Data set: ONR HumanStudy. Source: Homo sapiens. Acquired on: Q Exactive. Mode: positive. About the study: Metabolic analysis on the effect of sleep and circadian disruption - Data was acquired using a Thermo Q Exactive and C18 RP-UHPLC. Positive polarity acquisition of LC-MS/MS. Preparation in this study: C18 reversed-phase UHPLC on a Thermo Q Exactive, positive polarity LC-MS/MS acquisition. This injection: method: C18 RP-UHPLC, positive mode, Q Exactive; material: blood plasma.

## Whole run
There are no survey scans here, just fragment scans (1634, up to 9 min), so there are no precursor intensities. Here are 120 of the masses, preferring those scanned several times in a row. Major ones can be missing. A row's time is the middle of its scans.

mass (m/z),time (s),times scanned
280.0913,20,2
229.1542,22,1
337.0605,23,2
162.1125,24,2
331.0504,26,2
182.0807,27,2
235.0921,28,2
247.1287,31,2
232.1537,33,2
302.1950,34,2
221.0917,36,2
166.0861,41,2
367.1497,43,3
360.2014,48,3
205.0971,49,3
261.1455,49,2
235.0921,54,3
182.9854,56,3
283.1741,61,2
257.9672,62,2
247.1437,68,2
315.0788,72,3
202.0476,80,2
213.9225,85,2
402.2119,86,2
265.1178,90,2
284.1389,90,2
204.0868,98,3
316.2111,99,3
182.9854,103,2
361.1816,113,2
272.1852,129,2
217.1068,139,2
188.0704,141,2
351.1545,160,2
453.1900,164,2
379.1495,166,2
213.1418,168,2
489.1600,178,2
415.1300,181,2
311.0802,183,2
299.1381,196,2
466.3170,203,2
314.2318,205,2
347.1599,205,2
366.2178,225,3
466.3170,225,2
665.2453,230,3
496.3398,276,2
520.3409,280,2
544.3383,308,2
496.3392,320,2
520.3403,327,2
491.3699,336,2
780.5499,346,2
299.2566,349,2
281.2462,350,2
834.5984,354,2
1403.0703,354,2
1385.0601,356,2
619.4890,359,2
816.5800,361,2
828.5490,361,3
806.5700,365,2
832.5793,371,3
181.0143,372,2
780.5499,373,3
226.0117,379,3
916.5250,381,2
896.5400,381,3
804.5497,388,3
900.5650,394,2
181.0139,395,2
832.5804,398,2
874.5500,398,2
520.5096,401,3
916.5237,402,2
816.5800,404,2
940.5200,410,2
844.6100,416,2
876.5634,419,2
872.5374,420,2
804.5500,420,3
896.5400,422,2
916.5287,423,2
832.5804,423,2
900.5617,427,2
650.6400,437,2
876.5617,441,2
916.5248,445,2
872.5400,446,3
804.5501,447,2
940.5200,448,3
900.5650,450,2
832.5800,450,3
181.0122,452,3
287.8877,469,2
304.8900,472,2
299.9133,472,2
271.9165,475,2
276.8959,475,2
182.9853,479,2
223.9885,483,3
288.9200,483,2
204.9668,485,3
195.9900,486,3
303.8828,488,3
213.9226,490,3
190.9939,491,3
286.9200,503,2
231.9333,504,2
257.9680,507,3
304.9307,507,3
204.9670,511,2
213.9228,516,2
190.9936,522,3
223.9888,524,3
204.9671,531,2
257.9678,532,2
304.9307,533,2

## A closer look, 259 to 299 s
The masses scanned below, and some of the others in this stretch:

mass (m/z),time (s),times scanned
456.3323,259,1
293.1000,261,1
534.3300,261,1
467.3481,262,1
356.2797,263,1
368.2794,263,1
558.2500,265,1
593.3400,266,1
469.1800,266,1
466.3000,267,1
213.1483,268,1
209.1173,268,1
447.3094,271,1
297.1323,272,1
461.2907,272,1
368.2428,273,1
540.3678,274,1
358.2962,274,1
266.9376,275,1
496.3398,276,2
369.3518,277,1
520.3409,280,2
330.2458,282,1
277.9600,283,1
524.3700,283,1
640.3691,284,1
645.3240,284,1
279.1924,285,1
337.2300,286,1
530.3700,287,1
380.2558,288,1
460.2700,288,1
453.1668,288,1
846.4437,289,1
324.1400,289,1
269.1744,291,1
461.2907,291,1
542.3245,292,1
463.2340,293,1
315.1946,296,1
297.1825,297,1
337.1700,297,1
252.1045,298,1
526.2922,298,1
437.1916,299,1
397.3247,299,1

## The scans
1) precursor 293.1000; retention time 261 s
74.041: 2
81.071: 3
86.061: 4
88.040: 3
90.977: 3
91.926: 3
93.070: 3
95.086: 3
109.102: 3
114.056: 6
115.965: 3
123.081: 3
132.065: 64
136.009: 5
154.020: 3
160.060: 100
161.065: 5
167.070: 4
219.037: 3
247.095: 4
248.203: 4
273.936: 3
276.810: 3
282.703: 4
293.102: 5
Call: Assigned product ions: 160.060 C6H10NO4+, 132.065 C5H10NO3+, 114.056 C5H8NO2+, 86.061 C4H8NO+. [M+H]+ of EDTA (C10H16N2O8); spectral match. O=C(O)CN(CCN(CC(=O)O)CC(=O)O)CC(=O)O. Class: Organic acids and derivatives > Carboxylic acids and derivatives.

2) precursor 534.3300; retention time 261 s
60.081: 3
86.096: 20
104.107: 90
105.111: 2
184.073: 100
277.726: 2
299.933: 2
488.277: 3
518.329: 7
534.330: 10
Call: Small ions: 104.107 C5H14NO+, 86.096 C5H12N+. No confident formula. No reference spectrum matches.

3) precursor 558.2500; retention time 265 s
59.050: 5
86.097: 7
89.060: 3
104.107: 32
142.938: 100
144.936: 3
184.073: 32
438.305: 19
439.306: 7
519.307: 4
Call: Small ions: 104.107 C5H14NO+, 86.097 C5H12N+, 59.050 C3H7O+. No confident formula. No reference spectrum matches.

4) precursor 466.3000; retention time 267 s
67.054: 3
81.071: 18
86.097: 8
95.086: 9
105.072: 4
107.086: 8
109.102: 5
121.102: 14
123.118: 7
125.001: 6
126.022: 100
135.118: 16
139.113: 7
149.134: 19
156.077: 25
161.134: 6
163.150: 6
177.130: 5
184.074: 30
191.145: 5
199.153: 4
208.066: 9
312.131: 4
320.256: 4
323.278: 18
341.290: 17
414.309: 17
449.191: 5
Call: Small ions: 121.102 C9H13+, 107.086 C8H11+, 95.086 C7H11+, 86.097 C5H12N+, 81.071 C6H9+. No confident formula. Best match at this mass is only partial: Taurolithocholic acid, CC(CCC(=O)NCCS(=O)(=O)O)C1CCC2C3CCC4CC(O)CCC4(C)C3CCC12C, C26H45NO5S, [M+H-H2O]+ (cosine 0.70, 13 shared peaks). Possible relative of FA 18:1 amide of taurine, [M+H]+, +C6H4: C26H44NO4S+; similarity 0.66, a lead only.

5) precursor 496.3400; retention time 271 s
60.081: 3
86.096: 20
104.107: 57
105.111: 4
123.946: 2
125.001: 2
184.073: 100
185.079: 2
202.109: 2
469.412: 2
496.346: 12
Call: LPC 16:0, C24H50NO7P, [M+H]+; lysophosphatidylcholine by its class-specific fragments.

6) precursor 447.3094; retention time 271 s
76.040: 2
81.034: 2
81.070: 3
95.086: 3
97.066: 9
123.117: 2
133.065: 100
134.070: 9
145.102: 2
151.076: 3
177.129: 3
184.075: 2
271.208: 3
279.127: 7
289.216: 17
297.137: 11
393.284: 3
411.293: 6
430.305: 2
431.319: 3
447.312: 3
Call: Ion formula probably C27H43O5+. This scan alone may not settle the call. Estimated probability 0.74.
Possible structures for C27H42O5 [M+H]+ (probability):
  7alpha,12alpha-dihydroxy-3-oxocholest-4-en-27-oic acid, CC(CCCC(C)C1CCC2C3C(O)CC4=CC(=O)CCC4(C)C3CC(O)C12C)C(=O)O 0.22
  CC(CCC(O)C(C)C(=O)O)C1CCC2C3C(O)CC4=CC(=O)CCC4(C)C3CCC12C 0.05
  something else 0.73

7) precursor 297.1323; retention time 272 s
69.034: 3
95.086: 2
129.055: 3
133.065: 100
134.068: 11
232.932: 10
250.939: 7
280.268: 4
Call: Likely formula C15H20O6 ([M+H]+, ion C15H21O6+). Estimated probability 0.85.

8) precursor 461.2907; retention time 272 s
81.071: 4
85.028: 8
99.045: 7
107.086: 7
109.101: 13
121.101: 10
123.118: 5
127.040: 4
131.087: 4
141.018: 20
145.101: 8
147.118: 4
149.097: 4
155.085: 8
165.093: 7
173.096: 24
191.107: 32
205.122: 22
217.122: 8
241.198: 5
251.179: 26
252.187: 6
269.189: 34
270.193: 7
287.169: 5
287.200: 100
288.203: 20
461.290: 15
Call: Likely formula C27H40O6 ([M+H]+, ion C27H41O6+). This scan alone may not settle the call. Estimated probability 0.78.

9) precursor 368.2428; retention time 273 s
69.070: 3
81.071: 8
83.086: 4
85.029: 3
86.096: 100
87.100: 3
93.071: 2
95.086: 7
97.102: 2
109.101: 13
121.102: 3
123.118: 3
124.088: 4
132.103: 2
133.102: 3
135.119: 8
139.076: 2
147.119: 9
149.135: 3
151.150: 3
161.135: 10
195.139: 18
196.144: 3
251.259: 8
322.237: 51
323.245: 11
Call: Precursor loses CH2O2 to 322.237. Likely formula C20H33NO5 ([M+H]+, ion C20H34NO5+). Estimated probability 0.77. Class: Carboxylic acids and derivatives.

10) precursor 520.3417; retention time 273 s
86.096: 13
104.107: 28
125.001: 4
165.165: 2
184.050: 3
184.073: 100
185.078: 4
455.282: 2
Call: Level 3: LPC 18:2 | C26H50NO7P | [M+H]+.

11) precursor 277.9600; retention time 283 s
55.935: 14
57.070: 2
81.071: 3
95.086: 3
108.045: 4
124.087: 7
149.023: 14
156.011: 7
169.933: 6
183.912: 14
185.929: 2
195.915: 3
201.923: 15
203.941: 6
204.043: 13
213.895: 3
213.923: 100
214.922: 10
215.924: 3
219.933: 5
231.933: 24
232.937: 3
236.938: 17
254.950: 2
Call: Likely inorganic or metal-containing ion. Estimated probability 0.80.

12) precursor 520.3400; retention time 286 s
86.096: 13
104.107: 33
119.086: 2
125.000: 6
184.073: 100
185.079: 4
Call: lysophosphatidylcholine; LPC 18:2; C26H50NO7P; [M+H]+. The chain is known only by its carbons and double bonds.

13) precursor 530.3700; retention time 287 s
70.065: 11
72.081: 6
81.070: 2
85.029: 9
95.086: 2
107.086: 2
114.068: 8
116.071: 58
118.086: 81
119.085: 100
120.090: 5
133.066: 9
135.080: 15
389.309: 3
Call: Small ions: 119.085 C9H11+, 118.086 C5H12NO2+, 116.071 C5H10NO2+, 85.029 C4H5O2+, 70.065 C4H8N+. No confident formula. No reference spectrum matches.

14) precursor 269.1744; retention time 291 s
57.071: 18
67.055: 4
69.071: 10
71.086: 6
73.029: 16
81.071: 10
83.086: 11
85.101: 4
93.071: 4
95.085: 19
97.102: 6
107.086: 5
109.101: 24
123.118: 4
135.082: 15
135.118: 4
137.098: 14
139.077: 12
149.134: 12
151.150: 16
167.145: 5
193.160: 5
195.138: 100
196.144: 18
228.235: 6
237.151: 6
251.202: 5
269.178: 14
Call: Likely formula C15H24O4 ([M+H]+, ion C15H25O4+). Estimated probability 0.87.

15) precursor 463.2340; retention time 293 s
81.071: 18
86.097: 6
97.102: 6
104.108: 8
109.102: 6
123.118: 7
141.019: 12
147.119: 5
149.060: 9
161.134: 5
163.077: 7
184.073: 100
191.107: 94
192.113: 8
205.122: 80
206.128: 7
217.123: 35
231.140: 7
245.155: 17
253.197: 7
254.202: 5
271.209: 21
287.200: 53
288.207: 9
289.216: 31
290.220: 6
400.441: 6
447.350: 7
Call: Precursor loses C6H8O6 to 287.200. Small ions: 141.019 C6H5O4+, 109.102 C8H13+, 104.108 C5H14NO+, 86.097 C5H12N+, 81.071 C6H9+. No confident formula. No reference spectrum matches.

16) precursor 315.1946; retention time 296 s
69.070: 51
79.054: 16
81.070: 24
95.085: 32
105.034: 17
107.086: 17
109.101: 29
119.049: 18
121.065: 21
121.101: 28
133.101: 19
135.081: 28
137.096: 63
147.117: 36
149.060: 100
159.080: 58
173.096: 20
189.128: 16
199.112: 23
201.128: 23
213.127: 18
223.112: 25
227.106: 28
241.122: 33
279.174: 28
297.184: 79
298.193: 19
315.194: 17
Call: Precursor loses H2O to 297.184, 2 H2O to 279.174. Tentatively 4-Oxoretinoic acid, CC(C=CC1=C(C)C(=O)CCC1(C)C)=CC=CC(C)=CC(=O)O (C20H26O3, [M+H]+). Estimated probability 0.55. Class: Prenol lipids.
Possible structures for C20H26O3 [M+H]+ (probability):
  4-Oxoretinoic acid, CC(C=CC1=C(C)C(=O)CCC1(C)C)=CC=CC(C)=CC(=O)O 0.55
  DACP analog of retinoic acid, CC(=O)C1=C(C=CC(C)=CC=CC(C)=CC(=O)O)C(C)(C)CC1 0.03
  something else 0.42

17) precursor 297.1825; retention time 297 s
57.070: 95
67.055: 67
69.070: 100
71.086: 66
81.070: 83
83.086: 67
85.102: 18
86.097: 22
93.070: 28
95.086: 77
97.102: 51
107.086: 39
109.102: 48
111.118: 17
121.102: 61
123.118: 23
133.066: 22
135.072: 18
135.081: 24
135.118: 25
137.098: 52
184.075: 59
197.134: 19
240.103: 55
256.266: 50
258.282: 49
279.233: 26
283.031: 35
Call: Small ions: 95.086 C7H11+, 83.086 C6H11+, 81.070 C6H9+, 69.070 C5H9+, 57.070 C4H9+. No confident formula. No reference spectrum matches.

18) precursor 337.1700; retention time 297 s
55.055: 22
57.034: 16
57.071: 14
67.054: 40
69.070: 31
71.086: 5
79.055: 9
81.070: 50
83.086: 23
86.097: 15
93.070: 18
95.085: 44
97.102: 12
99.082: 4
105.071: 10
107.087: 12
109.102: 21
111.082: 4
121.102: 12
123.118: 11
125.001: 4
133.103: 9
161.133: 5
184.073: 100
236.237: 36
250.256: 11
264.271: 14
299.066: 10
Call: Small ions: 95.085 C7H11+, 83.086 C6H11+, 81.070 C6H9+, 69.070 C5H9+, 67.054 C5H7+. No confident formula. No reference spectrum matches.

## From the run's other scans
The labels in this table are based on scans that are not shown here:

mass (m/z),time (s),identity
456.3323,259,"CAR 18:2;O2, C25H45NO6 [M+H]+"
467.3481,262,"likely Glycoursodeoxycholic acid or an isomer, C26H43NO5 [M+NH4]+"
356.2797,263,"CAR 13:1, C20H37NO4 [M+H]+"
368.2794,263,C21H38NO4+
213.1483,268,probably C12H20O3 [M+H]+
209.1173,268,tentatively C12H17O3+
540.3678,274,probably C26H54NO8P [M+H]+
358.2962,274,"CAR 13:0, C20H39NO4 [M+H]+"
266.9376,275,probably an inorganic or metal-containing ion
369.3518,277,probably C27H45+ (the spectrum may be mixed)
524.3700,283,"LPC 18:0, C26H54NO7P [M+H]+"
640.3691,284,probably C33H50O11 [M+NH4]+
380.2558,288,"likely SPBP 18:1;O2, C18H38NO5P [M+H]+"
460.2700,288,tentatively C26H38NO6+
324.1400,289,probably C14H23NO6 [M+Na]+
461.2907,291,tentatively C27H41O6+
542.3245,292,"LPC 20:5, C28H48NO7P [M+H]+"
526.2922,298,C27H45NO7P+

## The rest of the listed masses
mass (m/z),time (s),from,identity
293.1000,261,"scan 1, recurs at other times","putatively EDTA, C10H16N2O8 [M+H]+, usually a lab contaminant (perhaps background, or a peak's tail)"
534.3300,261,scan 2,unlabelled
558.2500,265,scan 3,unlabelled
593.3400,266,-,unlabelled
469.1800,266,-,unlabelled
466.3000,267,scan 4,unlabelled
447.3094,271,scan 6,tentatively C27H43O5+
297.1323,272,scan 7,probably C15H20O6 [M+H]+
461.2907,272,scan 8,probably C27H40O6 [M+H]+
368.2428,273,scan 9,probably C20H33NO5 [M+H]+
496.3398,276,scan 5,"LPC 16:0, C24H50NO7P [M+H]+"
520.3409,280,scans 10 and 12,"LPC 18:2, C26H50NO7P [M+H]+"
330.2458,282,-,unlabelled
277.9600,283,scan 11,probably an inorganic or metal-containing ion
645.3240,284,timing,probably [M+Na]+ of the molecule that gives 640.3691 (C33H50O11)
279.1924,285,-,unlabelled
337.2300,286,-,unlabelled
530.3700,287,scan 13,unlabelled
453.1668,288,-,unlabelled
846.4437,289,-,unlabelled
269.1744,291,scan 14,probably C15H24O4 [M+H]+
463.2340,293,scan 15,unlabelled
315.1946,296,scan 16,"tentatively 4-Oxoretinoic acid, C20H26O3 [M+H]+"
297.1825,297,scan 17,unlabelled
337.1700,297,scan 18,unlabelled
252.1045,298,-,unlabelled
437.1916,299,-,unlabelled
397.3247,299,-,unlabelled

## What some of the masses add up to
- At 284 s, 2 masses probably come from one molecule, C33H50O11: 640.3691 [M+NH4]+ and 645.3240 [M+Na]+.